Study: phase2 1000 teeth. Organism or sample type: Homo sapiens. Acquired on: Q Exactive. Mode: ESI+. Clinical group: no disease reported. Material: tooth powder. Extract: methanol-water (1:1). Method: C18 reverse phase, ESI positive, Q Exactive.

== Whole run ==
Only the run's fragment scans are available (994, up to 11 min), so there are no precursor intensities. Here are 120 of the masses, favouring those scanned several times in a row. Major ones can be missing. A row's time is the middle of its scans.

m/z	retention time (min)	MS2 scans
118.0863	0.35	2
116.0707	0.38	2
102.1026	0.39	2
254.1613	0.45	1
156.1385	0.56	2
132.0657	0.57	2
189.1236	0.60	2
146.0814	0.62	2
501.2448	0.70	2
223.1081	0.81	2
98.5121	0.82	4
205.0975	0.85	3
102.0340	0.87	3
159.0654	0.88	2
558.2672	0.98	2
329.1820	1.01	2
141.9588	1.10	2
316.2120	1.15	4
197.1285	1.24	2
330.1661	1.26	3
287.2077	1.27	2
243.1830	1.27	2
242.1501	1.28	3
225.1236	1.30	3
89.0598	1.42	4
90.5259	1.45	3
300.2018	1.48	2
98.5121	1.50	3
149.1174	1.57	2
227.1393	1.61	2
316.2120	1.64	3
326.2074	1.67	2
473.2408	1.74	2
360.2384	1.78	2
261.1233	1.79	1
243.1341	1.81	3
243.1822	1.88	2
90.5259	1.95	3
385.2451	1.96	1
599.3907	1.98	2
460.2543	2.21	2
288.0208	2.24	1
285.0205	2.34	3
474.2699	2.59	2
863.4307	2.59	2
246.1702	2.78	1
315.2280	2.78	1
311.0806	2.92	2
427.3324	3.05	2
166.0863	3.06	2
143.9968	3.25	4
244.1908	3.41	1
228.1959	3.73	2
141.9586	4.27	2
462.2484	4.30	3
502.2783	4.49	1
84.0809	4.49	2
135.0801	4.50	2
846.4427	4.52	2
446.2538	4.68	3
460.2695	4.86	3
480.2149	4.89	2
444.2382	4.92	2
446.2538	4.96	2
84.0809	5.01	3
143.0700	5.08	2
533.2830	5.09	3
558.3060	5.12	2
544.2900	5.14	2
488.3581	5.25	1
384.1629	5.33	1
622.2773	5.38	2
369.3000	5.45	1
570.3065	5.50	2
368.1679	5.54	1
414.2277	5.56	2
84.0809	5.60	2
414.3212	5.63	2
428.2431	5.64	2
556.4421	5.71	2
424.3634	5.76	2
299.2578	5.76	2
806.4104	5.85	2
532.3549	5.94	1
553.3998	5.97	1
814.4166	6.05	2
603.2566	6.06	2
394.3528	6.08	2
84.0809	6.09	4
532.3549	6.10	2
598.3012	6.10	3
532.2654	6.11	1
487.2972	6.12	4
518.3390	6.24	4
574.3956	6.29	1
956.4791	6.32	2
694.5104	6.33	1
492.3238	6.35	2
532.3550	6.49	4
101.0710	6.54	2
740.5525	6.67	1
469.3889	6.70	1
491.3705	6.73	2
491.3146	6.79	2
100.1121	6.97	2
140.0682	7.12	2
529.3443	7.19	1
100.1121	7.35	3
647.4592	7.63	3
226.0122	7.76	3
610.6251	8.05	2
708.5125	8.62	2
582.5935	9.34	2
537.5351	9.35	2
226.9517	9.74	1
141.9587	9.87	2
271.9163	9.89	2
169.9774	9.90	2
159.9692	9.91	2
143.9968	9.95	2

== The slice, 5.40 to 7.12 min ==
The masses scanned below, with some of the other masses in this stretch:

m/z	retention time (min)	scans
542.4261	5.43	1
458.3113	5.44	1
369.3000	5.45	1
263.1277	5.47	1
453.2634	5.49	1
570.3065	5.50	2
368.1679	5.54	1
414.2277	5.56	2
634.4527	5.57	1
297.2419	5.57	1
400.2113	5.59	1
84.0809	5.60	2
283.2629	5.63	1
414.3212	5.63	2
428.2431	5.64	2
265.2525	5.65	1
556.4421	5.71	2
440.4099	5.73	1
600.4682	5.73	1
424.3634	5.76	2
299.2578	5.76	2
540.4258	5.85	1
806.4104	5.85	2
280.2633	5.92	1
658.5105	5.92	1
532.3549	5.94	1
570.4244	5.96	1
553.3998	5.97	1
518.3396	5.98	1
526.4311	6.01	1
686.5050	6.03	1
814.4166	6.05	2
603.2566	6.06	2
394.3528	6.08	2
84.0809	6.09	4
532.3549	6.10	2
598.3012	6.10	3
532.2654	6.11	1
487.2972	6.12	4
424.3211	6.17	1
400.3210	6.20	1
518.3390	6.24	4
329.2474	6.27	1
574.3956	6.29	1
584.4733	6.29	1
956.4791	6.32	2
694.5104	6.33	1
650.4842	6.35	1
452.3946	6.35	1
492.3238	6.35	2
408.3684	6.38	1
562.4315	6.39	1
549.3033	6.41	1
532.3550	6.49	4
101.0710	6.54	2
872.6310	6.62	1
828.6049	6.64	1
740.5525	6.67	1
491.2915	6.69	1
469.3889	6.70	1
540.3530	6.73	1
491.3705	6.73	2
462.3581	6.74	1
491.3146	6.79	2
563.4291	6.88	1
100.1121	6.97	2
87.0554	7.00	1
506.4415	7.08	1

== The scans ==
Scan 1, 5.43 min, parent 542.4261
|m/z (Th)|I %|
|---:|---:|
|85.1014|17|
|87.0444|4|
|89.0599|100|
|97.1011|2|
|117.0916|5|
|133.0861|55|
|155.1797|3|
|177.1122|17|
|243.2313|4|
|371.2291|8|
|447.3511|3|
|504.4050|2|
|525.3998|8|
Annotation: Level 3: related to the [M+NH4]+ ion of Polidocanol, CCCCCCCCCCCCOCCOCCOCCOCCOCCOCCOCCOCCOCCO, with -C3H6O (-58.0419 Da). Likely C27H56O9, observed as [M+NH4]+. The link is tentative.
Peak formulas, by exact mass:
85.1014: C6H13+
87.0444: C4H7O2+
89.0599: C4H9O2+
97.1011: C7H13+
117.0916: C6H13O2+
133.0861: C6H13O3+
155.1797: C11H23+
177.1122: C8H17O4+
243.2313: C15H31O2+
371.2291: C16H35O9+ (loss of C11H25N)
525.3998: C27H57O9+ (loss of NH3)

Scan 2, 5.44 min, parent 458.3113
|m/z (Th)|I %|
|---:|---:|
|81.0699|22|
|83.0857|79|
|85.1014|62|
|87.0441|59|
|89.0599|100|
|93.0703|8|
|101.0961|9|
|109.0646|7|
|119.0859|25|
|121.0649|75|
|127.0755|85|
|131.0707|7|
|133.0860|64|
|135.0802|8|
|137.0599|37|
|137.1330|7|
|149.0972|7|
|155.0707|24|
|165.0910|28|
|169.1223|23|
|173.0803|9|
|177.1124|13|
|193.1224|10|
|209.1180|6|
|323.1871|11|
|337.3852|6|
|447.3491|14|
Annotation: Likely formula C24H40O7 ([M+NH4]+, ion C24H44NO7+).
Peak formulas, by exact mass:
81.0699: C6H9+
83.0857: C6H11+
85.1014: C6H13+
87.0441: C4H7O2+
93.0703: C7H9+
101.0961: C6H13O+
109.0646: C7H9O+
119.0859: C9H11+
121.0649: C8H9O+
127.0755: C7H11O2+
131.0707: C6H11O3+
135.0802: C9H11O+
137.0599: C8H9O2+
137.1330: C10H17+
149.0972: C10H13O+
155.0707: C8H11O3+
165.0910: C10H13O2+
169.1223: C10H17O2+
173.0803: C8H13O4+
193.1224: C12H17O2+
209.1180: C12H17O3+

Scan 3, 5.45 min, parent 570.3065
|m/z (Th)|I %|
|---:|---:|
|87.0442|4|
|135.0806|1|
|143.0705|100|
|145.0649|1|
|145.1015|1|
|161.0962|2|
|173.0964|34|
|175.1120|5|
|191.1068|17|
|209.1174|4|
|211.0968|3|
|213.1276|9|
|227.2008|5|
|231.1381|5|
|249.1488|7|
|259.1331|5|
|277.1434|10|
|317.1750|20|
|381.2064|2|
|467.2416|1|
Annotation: Likely formula C32H40O8 ([M+NH4]+, ion C32H44NO8+). Class: Benzene and substituted derivatives.
Peak formulas, by exact mass:
143.0705: C7H11O3+
173.0964: C12H13O+
175.1120: C12H15O+
191.1068: C12H15O2+
213.1276: C15H17O+
227.2008: C14H27O2+
231.1381: C15H19O2+
249.1488: C15H21O3+
259.1331: C16H19O3+
277.1434: C16H21O4+
317.1750: C19H25O4+

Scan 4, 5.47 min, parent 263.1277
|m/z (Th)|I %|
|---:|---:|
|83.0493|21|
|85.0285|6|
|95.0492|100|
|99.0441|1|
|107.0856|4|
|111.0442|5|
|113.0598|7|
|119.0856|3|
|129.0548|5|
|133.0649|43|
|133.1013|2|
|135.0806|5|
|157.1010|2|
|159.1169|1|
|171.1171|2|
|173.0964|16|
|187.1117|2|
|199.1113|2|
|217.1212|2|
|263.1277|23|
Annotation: Ion formula C15H19O4+; adduct and structure open.
Peak formulas, by exact mass:
83.0493: C5H7O+ (loss of C10H12O3)
85.0285: C4H5O2+ (loss of C11H14O2)
95.0492: C6H7O+ (loss of C9H12O3)
107.0856: C8H11+ (loss of C7H8O4)
111.0442: C6H7O2+ (loss of C9H12O2)
113.0598: C6H9O2+ (loss of C9H10O2)
129.0548: C6H9O3+ (loss of C9H10O)
133.0649: C9H9O+ (loss of C6H10O3)
135.0806: C9H11O+ (loss of C6H8O3)
173.0964: C12H13O+ (loss of C3H6O3)
263.1277: C15H19O4+ (precursor)

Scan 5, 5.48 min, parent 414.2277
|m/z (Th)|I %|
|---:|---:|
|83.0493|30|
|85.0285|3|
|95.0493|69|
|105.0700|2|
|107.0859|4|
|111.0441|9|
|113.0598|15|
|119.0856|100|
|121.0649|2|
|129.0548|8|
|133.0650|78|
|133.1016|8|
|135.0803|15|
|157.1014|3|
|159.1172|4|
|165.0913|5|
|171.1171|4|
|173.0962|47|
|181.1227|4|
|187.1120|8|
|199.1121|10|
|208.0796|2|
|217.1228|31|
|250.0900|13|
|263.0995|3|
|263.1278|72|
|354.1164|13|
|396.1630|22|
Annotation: Likely formula C24H28O5 ([M+NH4]+, ion C24H32NO5+).
Peak formulas, by exact mass:
83.0493: C5H7O+
95.0493: C6H7O+
107.0859: C8H11+
111.0441: C6H7O2+
113.0598: C6H9O2+
119.0856: C9H11+
129.0548: C6H9O3+
133.0650: C9H9O+
133.1016: C10H13+
135.0803: C9H11O+
159.1172: C12H15+
165.0913: C10H13O2+
173.0962: C12H13O+
187.1120: C13H15O+
199.1121: C14H15O+
217.1228: C14H17O2+ (loss of C10H15NO3)
263.1278: C15H19O4+ (loss of C9H13NO)

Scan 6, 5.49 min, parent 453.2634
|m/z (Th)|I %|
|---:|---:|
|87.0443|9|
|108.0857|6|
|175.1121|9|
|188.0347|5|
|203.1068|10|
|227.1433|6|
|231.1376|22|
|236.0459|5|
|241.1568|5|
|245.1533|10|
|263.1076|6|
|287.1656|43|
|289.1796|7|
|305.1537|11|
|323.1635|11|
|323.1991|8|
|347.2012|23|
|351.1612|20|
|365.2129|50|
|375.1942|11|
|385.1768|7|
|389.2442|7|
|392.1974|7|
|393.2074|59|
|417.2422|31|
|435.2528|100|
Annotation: Ion formula C28H37O5+; adduct and structure open.
Peak formulas, by exact mass:
87.0443: C4H7O2+
175.1121: C12H15O+
203.1068: C13H15O2+
227.1433: C16H19O+
231.1376: C15H19O2+
245.1533: C16H21O2+
263.1076: C18H15O2+ (loss of C10H22O3)
287.1656: C18H23O3+ (loss of C10H14O2)
289.1796: C18H25O3+ (loss of C10H12O2)
305.1537: C21H21O2+ (loss of C7H16O3)
323.1635: C21H23O3+ (loss of C7H14O2)
347.2012: C24H27O2+ (loss of C4H10O3)
365.2129: C24H29O3+ (loss of C4H8O2)
393.2074: C25H29O4+ (loss of C3H8O)
417.2422: C28H33O3+ (loss of 2 H2O)
435.2528: C28H35O4+ (loss of H2O)

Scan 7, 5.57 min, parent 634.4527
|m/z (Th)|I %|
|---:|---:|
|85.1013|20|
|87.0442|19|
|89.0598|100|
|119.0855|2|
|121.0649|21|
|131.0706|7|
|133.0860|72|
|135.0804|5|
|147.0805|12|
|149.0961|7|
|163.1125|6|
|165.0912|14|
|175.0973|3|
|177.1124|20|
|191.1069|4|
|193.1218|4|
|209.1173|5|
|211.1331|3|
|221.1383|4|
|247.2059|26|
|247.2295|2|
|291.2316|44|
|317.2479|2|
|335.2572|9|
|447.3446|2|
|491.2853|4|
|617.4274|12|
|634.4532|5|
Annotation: Putatively Nonoxynol-9 (C33H60O10, [M+NH4]+): CCCCCCCCCc1ccc(OCCOCCOCCOCCOCCOCCOCCOCCOCCO)cc1 Regioisomers cannot be ruled out by MS2. Class: Phenol ethers.
Peak formulas, by exact mass:
85.1013: C6H13+ from *CCCCCC
87.0442: C4H7O2+
89.0598: C4H9O2+ from *CCOCCO
119.0855: C9H11+
121.0649: C8H9O+
131.0706: C6H11O3+
133.0860: C6H13O3+ from *CCOCCOCCO
135.0804: C9H11O+
147.0805: C10H11O+
149.0961: C10H13O+
163.1125: C11H15O+
165.0912: C10H13O2+
175.0973: C8H15O4+
177.1124: C8H17O4+ from *CCOCCOCCOCCO
191.1069: C12H15O2+
193.1218: C12H17O2+
209.1173: C12H17O3+
211.1331: C12H19O3+
221.1383: C10H21O5+ from *CCOCCOCCOCCOCCO
247.2059: C17H27O+ from *CCOc1ccc(CCCCCCCCC)cc1
291.2316: C19H31O2+ from *CCOCCOc1ccc(CCCCCCCCC)cc1
335.2572: C21H35O3+ from *CCOCCOCCOc1ccc(CCCCCCCCC)cc1
491.2853: C24H43O10+ from *c1ccc(OCCOCCOCCOCCOCCOCCOCCOCCOCCO)cc1
617.4274: C33H61O10+ (loss of NH3)
634.4532: C33H64NO10+ (precursor)

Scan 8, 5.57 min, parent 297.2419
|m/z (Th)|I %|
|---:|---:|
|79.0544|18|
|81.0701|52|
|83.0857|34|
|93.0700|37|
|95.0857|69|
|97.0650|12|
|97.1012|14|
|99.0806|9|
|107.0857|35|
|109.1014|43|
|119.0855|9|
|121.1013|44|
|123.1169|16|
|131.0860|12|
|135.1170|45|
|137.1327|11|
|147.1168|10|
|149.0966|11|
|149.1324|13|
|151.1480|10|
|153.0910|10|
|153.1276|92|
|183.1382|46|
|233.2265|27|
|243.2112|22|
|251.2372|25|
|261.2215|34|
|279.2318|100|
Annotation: Ion formula C18H33O3+; adduct and structure open.
Peak formulas, by exact mass:
79.0544: C6H7+
81.0701: C6H9+
83.0857: C6H11+
93.0700: C7H9+
95.0857: C7H11+
97.0650: C6H9O+
97.1012: C7H13+
99.0806: C6H11O+ (loss of C12H22O2)
107.0857: C8H11+ (loss of C10H22O3)
109.1014: C8H13+ (loss of C10H20O3)
119.0855: C9H11+
121.1013: C9H13+ (loss of C9H20O3)
123.1169: C9H15+ (loss of C9H18O3)
131.0860: C10H11+
135.1170: C10H15+ (loss of C8H18O3)
137.1327: C10H17+ (loss of C8H16O3)
147.1168: C11H15+
149.0966: C10H13O+
149.1324: C11H17+ (loss of C7H16O3)
151.1480: C11H19+ (loss of C7H14O3)
153.0910: C9H13O2+ (loss of C9H20O)
153.1276: C10H17O+ (loss of C8H16O2)
183.1382: C11H19O2+ (loss of C7H14O)
233.2265: C17H29+ (loss of CH2O2 + H2O)
243.2112: C18H27+ (loss of 3 H2O)
251.2372: C17H31O+ (loss of CH2O2)
261.2215: C18H29O+ (loss of 2 H2O)
279.2318: C18H31O2+ (loss of H2O)

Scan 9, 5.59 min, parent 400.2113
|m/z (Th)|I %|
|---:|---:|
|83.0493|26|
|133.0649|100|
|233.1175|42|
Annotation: Likely formula C23H26O5 ([M+NH4]+, ion C23H30NO5+). Class: Benzene and substituted derivatives.
Peak formulas, by exact mass:
83.0493: C5H7O+
133.0649: C9H9O+
233.1175: C14H17O3+ (loss of C9H13NO2)

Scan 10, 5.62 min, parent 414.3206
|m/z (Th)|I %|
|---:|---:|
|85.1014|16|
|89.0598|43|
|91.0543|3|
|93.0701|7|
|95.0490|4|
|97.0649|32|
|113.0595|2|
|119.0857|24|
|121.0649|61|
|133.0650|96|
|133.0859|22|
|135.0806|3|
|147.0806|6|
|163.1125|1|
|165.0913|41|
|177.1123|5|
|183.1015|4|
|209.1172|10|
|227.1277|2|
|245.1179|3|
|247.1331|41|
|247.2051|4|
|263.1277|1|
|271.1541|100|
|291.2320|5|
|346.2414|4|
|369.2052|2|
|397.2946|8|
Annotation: Likely formula C23H40O5 ([M+NH4]+, ion C23H44NO5+).
Peak formulas, by exact mass:
85.1014: C6H13+
93.0701: C7H9+
97.0649: C6H9O+
119.0857: C9H11+
121.0649: C8H9O+
133.0650: C9H9O+
147.0806: C10H11O+
165.0913: C10H13O2+
209.1172: C12H17O3+
271.1541: C14H23O5+ (loss of C9H21N)
397.2946: C23H41O5+ (loss of NH3)

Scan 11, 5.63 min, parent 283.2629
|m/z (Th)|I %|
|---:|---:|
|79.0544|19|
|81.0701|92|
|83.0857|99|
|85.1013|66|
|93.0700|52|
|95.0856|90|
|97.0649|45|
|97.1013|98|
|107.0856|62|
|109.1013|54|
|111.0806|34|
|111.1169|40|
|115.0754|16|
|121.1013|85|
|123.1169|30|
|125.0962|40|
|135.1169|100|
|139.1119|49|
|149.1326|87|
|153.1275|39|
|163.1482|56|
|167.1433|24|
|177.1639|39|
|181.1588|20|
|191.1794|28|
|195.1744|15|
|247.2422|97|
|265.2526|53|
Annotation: Ion formula C18H35O2+; adduct and structure open.
Peak formulas, by exact mass:
79.0544: C6H7+
81.0701: C6H9+
83.0857: C6H11+
85.1013: C6H13+ (loss of C12H22O2)
93.0700: C7H9+
95.0856: C7H11+ (loss of C11H24O2)
97.0649: C6H9O+ (loss of C12H26O)
97.1013: C7H13+ (loss of C11H22O2)
107.0856: C8H11+
109.1013: C8H13+ (loss of C10H22O2)
111.0806: C7H11O+ (loss of C11H24O)
111.1169: C8H15+ (loss of C10H20O2)
115.0754: C6H11O2+ (loss of C12H24)
121.1013: C9H13+
123.1169: C9H15+ (loss of C9H20O2)
125.0962: C8H13O+ (loss of C10H22O)
135.1169: C10H15+
139.1119: C9H15O+ (loss of C9H20O)
149.1326: C11H17+
153.1275: C10H17O+ (loss of C8H18O)
167.1433: C11H19O+ (loss of C7H16O)
181.1588: C12H21O+ (loss of C6H14O)
195.1744: C13H23O+ (loss of C5H12O)
247.2422: C18H31+ (loss of 2 H2O)
265.2526: C18H33O+ (loss of H2O)

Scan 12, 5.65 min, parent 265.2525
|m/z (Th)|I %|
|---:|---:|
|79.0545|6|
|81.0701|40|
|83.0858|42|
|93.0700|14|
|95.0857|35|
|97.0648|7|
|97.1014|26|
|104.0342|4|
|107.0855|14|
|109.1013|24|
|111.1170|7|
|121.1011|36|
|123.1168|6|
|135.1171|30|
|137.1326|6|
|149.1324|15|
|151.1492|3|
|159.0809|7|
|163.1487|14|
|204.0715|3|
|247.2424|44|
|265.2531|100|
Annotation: Ion formula C18H33O+; adduct and structure open. Class: Fatty Acyls.
Peak formulas, by exact mass:
79.0545: C6H7+ (loss of C12H26O)
81.0701: C6H9+ (loss of C12H24O)
83.0858: C6H11+ (loss of C12H22O)
93.0700: C7H9+ (loss of C11H24O)
95.0857: C7H11+ (loss of C11H22O)
97.0648: C6H9O+ (loss of C12H24)
97.1014: C7H13+ (loss of C11H20O)
107.0855: C8H11+ (loss of C10H22O)
109.1013: C8H13+ (loss of C10H20O)
111.1170: C8H15+ (loss of C10H18O)
121.1011: C9H13+ (loss of C9H20O)
123.1168: C9H15+ (loss of C9H18O)
135.1171: C10H15+ (loss of C8H18O)
137.1326: C10H17+ (loss of C8H16O)
149.1324: C11H17+ (loss of C7H16O)
151.1492: C11H19+ (loss of C7H14O)
163.1487: C12H19+ (loss of C6H14O)
247.2424: C18H31+ (loss of H2O)
265.2531: C18H33O+ (precursor)

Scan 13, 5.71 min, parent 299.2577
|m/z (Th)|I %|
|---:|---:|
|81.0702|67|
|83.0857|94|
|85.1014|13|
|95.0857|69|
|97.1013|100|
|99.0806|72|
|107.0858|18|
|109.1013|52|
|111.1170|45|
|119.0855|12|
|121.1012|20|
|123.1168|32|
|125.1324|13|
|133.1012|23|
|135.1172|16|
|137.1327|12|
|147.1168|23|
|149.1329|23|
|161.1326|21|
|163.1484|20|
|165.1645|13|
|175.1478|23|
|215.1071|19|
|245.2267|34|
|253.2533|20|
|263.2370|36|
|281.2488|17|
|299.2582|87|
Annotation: Ion formula C18H35O3+; adduct and structure open.
Peak formulas, by exact mass:
81.0702: C6H9+
83.0857: C6H11+
85.1014: C6H13+
95.0857: C7H11+
97.1013: C7H13+
99.0806: C6H11O+
107.0858: C8H11+
109.1013: C8H13+ (loss of C10H22O3)
111.1170: C8H15+ (loss of C10H20O3)
119.0855: C9H11+
121.1012: C9H13+
123.1168: C9H15+ (loss of C9H20O3)
125.1324: C9H17+ (loss of C9H18O3)
133.1012: C10H13+
135.1172: C10H15+
137.1327: C10H17+ (loss of C8H18O3)
147.1168: C11H15+
149.1329: C11H17+
161.1326: C12H17+
163.1484: C12H19+
165.1645: C12H21+ (loss of C6H14O3)
245.2267: C18H29+ (loss of 3 H2O)
253.2533: C17H33O+ (loss of CH2O2)
263.2370: C18H31O+ (loss of 2 H2O)
281.2488: C18H33O2+ (loss of H2O)
299.2582: C18H35O3+ (precursor)

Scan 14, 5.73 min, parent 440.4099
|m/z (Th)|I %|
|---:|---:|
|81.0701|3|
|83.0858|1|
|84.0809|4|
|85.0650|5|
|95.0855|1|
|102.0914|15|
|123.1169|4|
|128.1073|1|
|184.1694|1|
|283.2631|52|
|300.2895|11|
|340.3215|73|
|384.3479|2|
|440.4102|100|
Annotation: Likely formula C27H53NO3 ([M+H]+, ion C27H54NO3+). Class: Fatty Acyls.
Peak formulas, by exact mass:
84.0809: C5H10N+
85.0650: C5H9O+
102.0914: C5H12NO+
123.1169: C9H15+
283.2631: C18H35O2+ (loss of C9H19NO)
300.2895: C18H38NO2+ (loss of C9H16O)
340.3215: C21H42NO2+ (loss of C6H12O)
440.4102: C27H54NO3+ (precursor)
Candidates for C27H53NO3 [M+H]+, with the chance of each:
20% CCCCCCCCCCCCCCCC(=O)OCCN1C(C)(C)CC(O)CC1(C)C (in silico)
80% none of these

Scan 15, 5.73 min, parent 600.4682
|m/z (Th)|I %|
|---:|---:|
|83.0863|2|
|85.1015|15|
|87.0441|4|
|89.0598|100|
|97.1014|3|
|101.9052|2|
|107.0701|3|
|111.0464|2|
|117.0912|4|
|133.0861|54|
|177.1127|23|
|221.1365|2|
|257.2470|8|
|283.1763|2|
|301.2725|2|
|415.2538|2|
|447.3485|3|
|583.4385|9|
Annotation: C30H62O10, [M+NH4]+: Polidocanol or an isomer (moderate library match). CCCCCCCCCCCCOCCOCCOCCOCCOCCOCCOCCOCCOCCO Chain isomers are possible. Belongs to Organooxygen compounds.
Peak formulas, by exact mass:
85.1015: C6H13+
89.0598: C4H9O2+
117.0912: C6H13O2+
133.0861: C6H13O3+
177.1127: C8H17O4+
257.2470: C16H33O2+

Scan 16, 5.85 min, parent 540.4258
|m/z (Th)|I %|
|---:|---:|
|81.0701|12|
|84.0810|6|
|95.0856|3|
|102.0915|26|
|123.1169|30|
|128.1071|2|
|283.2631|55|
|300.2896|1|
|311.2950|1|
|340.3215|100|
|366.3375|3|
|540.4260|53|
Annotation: Ion formula C31H58NO6+; adduct and structure open. Class: Fatty Acyls.
Peak formulas, by exact mass:
81.0701: C6H9+
84.0810: C5H10N+
102.0915: C5H12NO+
123.1169: C9H15+
283.2631: C18H35O2+
340.3215: C21H42NO2+
540.4260: C31H58NO6+ (precursor)

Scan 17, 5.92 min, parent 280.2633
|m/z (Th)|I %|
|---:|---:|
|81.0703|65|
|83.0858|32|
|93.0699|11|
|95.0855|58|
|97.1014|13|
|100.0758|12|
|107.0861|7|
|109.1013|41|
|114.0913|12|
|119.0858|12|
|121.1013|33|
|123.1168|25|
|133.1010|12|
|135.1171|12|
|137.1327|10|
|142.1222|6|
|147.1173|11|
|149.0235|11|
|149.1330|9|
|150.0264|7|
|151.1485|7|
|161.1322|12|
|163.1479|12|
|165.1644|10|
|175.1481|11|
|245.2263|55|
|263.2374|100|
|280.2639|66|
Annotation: Ion formula C18H34NO+; adduct and structure open.
Peak formulas, by exact mass:
81.0703: C6H9+ (loss of C12H25NO)
83.0858: C6H11+ (loss of C12H23NO)
93.0699: C7H9+ (loss of C11H25NO)
95.0855: C7H11+ (loss of C11H23NO)
97.1014: C7H13+ (loss of C11H21NO)
100.0758: C5H10NO+ (loss of C13H24)
107.0861: C8H11+ (loss of C10H23NO)
109.1013: C8H13+ (loss of C10H21NO)
114.0913: C6H12NO+ (loss of C12H22)
119.0858: C9H11+
121.1013: C9H13+ (loss of C9H21NO)
123.1168: C9H15+ (loss of C9H19NO)
133.1010: C10H13+
135.1171: C10H15+ (loss of C8H19NO)
137.1327: C10H17+ (loss of C8H17NO)
142.1222: C8H16NO+ (loss of C10H18)
147.1173: C11H15+
149.1330: C11H17+ (loss of C7H17NO)
151.1485: C11H19+ (loss of C7H15NO)
163.1479: C12H19+ (loss of C6H15NO)
165.1644: C12H21+ (loss of C6H13NO)
245.2263: C18H29+ (loss of H2O + NH3)
263.2374: C18H31O+ (loss of NH3)
280.2639: C18H34NO+ (precursor)

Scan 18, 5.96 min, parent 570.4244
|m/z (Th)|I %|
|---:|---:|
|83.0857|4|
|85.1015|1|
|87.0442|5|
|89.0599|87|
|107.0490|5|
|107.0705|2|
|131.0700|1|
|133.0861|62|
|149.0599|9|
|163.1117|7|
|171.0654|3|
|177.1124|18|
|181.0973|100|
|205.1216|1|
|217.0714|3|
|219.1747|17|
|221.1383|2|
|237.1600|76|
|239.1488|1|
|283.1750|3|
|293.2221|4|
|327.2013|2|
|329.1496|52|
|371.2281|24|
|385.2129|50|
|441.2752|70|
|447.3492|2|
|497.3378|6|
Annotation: Antioxidant 1024, CC(C)(C)c1cc(CCC(=O)NNC(=O)CCc2cc(C(C)(C)C)c(O)c(C(C)(C)C)c2)cc(C(C)(C)C)c1O; C34H52N2O4, [M+NH4]+. No standard was run.
Peak formulas, by exact mass:
87.0442: C4H7O2+
107.0490: C7H7O+ hydroxybenzyl
149.0599: C9H9O2+
163.1117: C11H15O+
181.0973: C9H13N2O2+
219.1747: C15H23O+ from *Cc1cc(C(C)(C)C)c(O)c(C(C)(C)C)c1
237.1600: C13H21N2O2+
329.1496: C18H21N2O4+
385.2129: C22H29N2O4+ (loss of C12H27N)
441.2752: C26H37N2O4+ (loss of C8H19N)
497.3378: C30H45N2O4+ (loss of C4H11N)
Candidates for C34H52N2O4 [M+NH4]+, with the chance of each:
92% Antioxidant 1024, CC(C)(C)c1cc(CCC(=O)NNC(=O)CCc2cc(C(C)(C)C)c(O)c(C(C)(C)C)c2)cc(C(C)(C)C)c1O
8% none of these

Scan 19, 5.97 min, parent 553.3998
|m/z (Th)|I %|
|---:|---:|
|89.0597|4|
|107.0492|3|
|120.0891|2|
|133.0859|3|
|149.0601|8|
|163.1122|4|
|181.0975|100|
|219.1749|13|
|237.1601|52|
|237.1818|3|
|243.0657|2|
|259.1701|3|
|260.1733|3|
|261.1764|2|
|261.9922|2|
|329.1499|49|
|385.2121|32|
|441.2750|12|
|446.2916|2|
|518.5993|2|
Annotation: Comes out with scan 18, and the two masses fit one molecule, C34H52N2O4, as [M+NH4]+ there and [M+H]+ here. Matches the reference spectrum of Antioxidant 1024. Formula C34H52N2O4, ion [M+H]+, structure CC(C)(C)c1cc(CCC(=O)NNC(=O)CCc2cc(C(C)(C)C)c(O)c(C(C)(C)C)c2)cc(C(C)(C)C)c1O. A positional isomer or stereoisomer could give the same spectrum.
Peak formulas, by exact mass:
149.0601: C9H9O2+
163.1122: C11H15O+
181.0975: C9H13N2O2+
219.1749: C15H23O+ from *Cc1cc(C(C)(C)C)c(O)c(C(C)(C)C)c1
237.1601: C13H21N2O2+
329.1499: C18H21N2O4+
385.2121: C22H29N2O4+ (loss of C12H24)
441.2750: C26H37N2O4+ (loss of C8H16)

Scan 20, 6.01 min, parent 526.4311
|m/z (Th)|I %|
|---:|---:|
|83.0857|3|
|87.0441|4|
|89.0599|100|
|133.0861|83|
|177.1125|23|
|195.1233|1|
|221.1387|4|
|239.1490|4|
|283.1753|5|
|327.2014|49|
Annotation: Likely formula C27H56O8 ([M+NH4]+, ion C27H60NO8+). Class: Organooxygen compounds.
Peak formulas, by exact mass:
239.1490: C10H23O6+
283.1753: C12H27O7+
327.2014: C14H31O8+ (loss of C13H29N)
Candidates for C27H56O8 [M+NH4]+, with the chance of each:
19% CCCCCCCCCCCCCOCCOCCOCCOCCOCCOCCOCCO
10% CCCCCCCCCCCC(C)OCCOCCOCCOCCOCCOCCOCCO (in silico)
71% none of these

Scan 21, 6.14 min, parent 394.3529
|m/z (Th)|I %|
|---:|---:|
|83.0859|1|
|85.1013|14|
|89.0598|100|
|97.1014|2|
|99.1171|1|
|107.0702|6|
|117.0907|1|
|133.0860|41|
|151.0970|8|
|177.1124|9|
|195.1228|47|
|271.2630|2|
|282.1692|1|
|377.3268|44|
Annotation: Likely formula C21H44O5 ([M+NH4]+, ion C21H48NO5+). Class: Organooxygen compounds.
Peak formulas, by exact mass:
85.1013: C6H13+
107.0702: C4H11O3+
151.0970: C6H15O4+
195.1228: C8H19O5+ (loss of C13H29N)
377.3268: C21H45O5+ (loss of NH3)
Candidates for C21H44O5 [M+NH4]+, with the chance of each:
13% 2-[2-[2-(2-tridecoxyethoxy)ethoxy]ethoxy]ethanol, CCCCCCCCCCCCCOCCOCCOCCOCCO
6% 2-[2-[2-(2-tridecan-7-yloxyethoxy)ethoxy]ethoxy]ethanol, CCCCCCC(CCCCCC)OCCOCCOCCOCCO
4% CCCCCCCCCCCC(C)OCCOCCOCCOCCO (in silico)
77% none of these

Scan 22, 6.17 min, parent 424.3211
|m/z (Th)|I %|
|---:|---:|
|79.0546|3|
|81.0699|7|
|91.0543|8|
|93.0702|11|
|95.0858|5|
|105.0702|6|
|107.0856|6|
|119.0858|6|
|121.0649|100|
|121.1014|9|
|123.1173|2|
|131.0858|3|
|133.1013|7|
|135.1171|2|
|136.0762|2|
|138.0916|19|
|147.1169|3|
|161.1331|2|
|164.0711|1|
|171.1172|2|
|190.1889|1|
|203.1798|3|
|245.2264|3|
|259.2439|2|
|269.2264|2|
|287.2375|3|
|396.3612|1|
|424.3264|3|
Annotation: Ion formula C28H42NO2+; adduct and structure open. Class: Phenols.
Peak formulas, by exact mass:
81.0699: C6H9+
91.0543: C7H7+
93.0702: C7H9+
95.0858: C7H11+
105.0702: C8H9+
107.0856: C8H11+
119.0858: C9H11+
121.0649: C8H9O+
121.1014: C9H13+
133.1013: C10H13+
138.0916: C8H12NO+
424.3264: C28H42NO2+ (precursor)

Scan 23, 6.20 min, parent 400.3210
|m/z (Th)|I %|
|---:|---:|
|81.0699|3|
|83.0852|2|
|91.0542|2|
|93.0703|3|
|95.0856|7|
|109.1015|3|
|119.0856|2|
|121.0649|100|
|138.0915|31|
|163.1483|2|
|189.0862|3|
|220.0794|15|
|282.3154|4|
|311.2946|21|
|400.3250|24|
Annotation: Tentative: FA 18:2 amide of tyramine (C26H41NO2, [M+H]+). Could also be *NCc1cccc(OC)c1 with * = one 18:2 acyl chain. Compound class: N-acyl amide.
Peak formulas, by exact mass:
81.0699: C6H9+
83.0852: C6H11+
91.0542: C7H7+
93.0703: C7H9+
95.0856: C7H11+
109.1015: C8H13+
119.0856: C9H11+
121.0649: C8H9O+
138.0915: C8H12NO+
400.3250: C26H42NO2+ (precursor)

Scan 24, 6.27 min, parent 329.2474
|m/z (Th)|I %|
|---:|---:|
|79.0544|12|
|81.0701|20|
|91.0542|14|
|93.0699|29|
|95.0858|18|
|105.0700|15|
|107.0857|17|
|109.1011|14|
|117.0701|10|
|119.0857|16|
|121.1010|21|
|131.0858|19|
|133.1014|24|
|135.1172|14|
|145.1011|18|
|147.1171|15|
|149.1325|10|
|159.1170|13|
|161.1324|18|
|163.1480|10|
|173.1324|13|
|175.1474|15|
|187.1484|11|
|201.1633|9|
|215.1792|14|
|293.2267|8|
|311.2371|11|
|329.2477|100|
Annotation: Ion formula C22H33O2+; adduct and structure open. Class: Fatty Acyls.
Peak formulas, by exact mass:
79.0544: C6H7+
81.0701: C6H9+
91.0542: C7H7+
93.0699: C7H9+
95.0858: C7H11+
105.0700: C8H9+
107.0857: C8H11+
109.1011: C8H13+
117.0701: C9H9+
119.0857: C9H11+
121.1010: C9H13+
131.0858: C10H11+ (loss of C12H22O2)
133.1014: C10H13+ (loss of C12H20O2)
135.1172: C10H15+ (loss of C12H18O2)
145.1011: C11H13+ (loss of C11H20O2)
147.1171: C11H15+ (loss of C11H18O2)
149.1325: C11H17+ (loss of C11H16O2)
159.1170: C12H15+ (loss of C10H18O2)
161.1324: C12H17+ (loss of C10H16O2)
163.1480: C12H19+ (loss of C10H14O2)
173.1324: C13H17+ (loss of C9H16O2)
175.1474: C13H19+ (loss of C9H14O2)
187.1484: C14H19+ (loss of C8H14O2)
201.1633: C15H21+ (loss of C7H12O2)
215.1792: C16H23+ (loss of C6H10O2)
293.2267: C22H29+ (loss of 2 H2O)
311.2371: C22H31O+ (loss of H2O)
329.2477: C22H33O2+ (precursor)

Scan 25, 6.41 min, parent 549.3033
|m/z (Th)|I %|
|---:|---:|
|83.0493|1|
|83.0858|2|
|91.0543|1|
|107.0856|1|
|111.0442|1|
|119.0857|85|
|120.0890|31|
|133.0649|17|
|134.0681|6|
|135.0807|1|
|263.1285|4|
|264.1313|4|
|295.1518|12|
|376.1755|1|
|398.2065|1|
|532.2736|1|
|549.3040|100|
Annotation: Low-mass fragments fit 119.0857 C9H11+.

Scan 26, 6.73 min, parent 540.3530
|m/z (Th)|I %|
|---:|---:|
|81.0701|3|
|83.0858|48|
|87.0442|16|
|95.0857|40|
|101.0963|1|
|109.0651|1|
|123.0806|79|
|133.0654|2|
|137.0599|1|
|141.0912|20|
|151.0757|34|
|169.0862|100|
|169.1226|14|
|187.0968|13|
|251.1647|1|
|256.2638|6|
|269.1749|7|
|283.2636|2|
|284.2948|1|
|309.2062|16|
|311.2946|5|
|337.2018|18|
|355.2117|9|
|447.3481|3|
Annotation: Likely formula C29H46O8 ([M+NH4]+, ion C29H50NO8+). Class: Carboxylic acids and derivatives.
Peak formulas, by exact mass:
83.0858: C6H11+
87.0442: C4H7O2+
95.0857: C7H11+
123.0806: C8H11O+
141.0912: C8H13O2+
151.0757: C9H11O2+
169.0862: C9H13O3+
169.1226: C10H17O2+
187.0968: C9H15O4+
256.2638: C16H34NO+
269.1749: C15H25O4+
309.2062: C18H29O4+
311.2946: C20H39O2+
337.2018: C19H29O5+
355.2117: C19H31O6+ (loss of C10H19NO2)

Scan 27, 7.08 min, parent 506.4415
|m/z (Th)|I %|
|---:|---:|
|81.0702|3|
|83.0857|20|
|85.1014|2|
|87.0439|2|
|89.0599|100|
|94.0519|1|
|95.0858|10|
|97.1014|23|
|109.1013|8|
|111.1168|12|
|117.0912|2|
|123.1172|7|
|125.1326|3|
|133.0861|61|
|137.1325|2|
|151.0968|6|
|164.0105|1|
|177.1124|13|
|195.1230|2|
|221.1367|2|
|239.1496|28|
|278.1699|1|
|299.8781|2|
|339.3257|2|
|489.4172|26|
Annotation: Likely formula C28H56O6 ([M+NH4]+, ion C28H60NO6+). Class: Organooxygen compounds.
Peak formulas, by exact mass:
83.0857: C6H11+
95.0858: C7H11+
97.1014: C7H13+
109.1013: C8H13+
111.1168: C8H15+
123.1172: C9H15+
151.0968: C6H15O4+
239.1496: C10H23O6+
489.4172: C28H57O6+ (loss of NH3)
Candidates for C28H56O6 [M+NH4]+, with the chance of each:
49% CCCCCCCCC=CCCCCCCCCOCCOCCOCCOCCOCCO
51% none of these

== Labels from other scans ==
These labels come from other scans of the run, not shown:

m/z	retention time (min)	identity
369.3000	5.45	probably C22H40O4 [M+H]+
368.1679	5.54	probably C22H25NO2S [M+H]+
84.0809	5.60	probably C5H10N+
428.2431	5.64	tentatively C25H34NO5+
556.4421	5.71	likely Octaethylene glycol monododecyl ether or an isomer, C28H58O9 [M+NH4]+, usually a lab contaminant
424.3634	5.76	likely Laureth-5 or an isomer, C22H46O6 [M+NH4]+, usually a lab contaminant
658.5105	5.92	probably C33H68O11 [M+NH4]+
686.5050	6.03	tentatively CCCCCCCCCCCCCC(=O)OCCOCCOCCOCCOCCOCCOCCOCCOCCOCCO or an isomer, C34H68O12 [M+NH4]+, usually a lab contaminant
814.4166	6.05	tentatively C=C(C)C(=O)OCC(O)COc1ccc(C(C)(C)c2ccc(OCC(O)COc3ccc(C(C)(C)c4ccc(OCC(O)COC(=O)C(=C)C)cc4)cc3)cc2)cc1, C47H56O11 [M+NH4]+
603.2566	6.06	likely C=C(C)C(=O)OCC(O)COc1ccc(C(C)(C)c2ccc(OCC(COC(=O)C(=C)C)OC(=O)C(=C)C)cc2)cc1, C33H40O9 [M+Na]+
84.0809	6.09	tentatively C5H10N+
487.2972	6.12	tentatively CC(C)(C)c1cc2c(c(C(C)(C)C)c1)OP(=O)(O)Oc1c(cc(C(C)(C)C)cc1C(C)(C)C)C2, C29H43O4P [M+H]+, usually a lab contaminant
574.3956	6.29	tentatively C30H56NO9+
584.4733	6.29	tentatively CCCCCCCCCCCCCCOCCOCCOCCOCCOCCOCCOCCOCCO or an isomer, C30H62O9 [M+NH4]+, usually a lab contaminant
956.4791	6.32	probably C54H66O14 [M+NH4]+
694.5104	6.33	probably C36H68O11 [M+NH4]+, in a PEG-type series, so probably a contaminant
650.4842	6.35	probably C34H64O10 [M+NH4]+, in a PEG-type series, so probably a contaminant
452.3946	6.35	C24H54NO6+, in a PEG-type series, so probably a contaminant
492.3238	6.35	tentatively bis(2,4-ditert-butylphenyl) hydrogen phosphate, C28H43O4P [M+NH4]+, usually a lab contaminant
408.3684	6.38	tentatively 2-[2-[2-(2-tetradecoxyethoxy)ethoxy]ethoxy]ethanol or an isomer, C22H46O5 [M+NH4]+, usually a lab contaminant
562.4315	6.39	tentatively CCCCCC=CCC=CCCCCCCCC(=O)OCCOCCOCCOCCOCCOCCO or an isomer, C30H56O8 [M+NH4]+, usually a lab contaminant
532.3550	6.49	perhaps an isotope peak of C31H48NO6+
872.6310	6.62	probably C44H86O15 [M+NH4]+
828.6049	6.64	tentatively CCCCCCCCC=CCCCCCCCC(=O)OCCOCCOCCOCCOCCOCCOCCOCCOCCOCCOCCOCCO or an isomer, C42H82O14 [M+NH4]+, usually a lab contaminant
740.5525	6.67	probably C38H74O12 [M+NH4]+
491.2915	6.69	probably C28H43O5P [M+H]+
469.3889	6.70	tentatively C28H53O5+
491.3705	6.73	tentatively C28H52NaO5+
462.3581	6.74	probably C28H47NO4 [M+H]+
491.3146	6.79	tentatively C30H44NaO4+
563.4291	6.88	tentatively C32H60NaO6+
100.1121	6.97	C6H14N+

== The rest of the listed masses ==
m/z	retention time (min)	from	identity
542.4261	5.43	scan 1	probably C27H56O9 [M+NH4]+
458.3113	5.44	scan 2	probably C24H40O7 [M+NH4]+
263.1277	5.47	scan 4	C15H19O4+
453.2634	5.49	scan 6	C28H37O5+
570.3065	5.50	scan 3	probably C32H40O8 [M+NH4]+
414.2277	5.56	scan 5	probably C24H28O5 [M+NH4]+
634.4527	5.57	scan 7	putatively Nonoxynol-9, C33H60O10 [M+NH4]+, usually a lab contaminant
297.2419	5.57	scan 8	C18H33O3+
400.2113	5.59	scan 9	probably C23H26O5 [M+NH4]+
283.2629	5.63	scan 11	C18H35O2+
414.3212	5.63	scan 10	probably C23H40O5 [M+NH4]+
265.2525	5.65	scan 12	C18H33O+
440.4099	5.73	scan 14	probably C27H53NO3 [M+H]+
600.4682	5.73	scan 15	tentatively Polidocanol or an isomer, C30H62O10 [M+NH4]+, usually a lab contaminant
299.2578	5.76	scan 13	C18H35O3+
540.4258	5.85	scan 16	C31H58NO6+
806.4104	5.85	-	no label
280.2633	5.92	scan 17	C18H34NO+
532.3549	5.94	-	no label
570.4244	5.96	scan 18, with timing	probably [M+NH4]+ of the molecule that gives 553.3998 (putatively Antioxidant 1024), usually a lab contaminant
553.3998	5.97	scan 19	putatively Antioxidant 1024, C34H52N2O4 [M+H]+, usually a lab contaminant
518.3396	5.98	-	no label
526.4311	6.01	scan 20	probably C27H56O8 [M+NH4]+
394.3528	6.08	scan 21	probably C21H44O5 [M+NH4]+
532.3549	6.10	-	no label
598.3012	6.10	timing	probably [M+NH4]+ of the molecule that gives 603.2566 (C33H40O9)
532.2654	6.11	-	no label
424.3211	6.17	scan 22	C28H42NO2+
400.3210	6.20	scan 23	tentatively FA 18:2 amide of tyramine or an isomer, C26H41NO2 [M+H]+
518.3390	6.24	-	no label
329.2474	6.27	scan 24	C22H33O2+
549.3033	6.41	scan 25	no label
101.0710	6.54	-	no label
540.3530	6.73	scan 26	probably C29H46O8 [M+NH4]+
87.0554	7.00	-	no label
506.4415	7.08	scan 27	probably C28H56O6 [M+NH4]+

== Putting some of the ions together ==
- At 5.97 min, 2 masses probably come from one molecule, putatively Antioxidant 1024 (C34H52N2O4), usually a lab contaminant: 553.3998 [M+H]+ and 570.4244 [M+NH4]+.
- At 6.06 min, 2 masses probably come from one molecule, likely C=C(C)C(=O)OCC(O)COc1ccc(C(C)(C)c2ccc(OCC(COC(=O)C(=C)C)OC(=O)C(=C)C)cc2)cc1 (C33H40O9): 603.2566 [M+Na]+ and 598.3012 [M+NH4]+.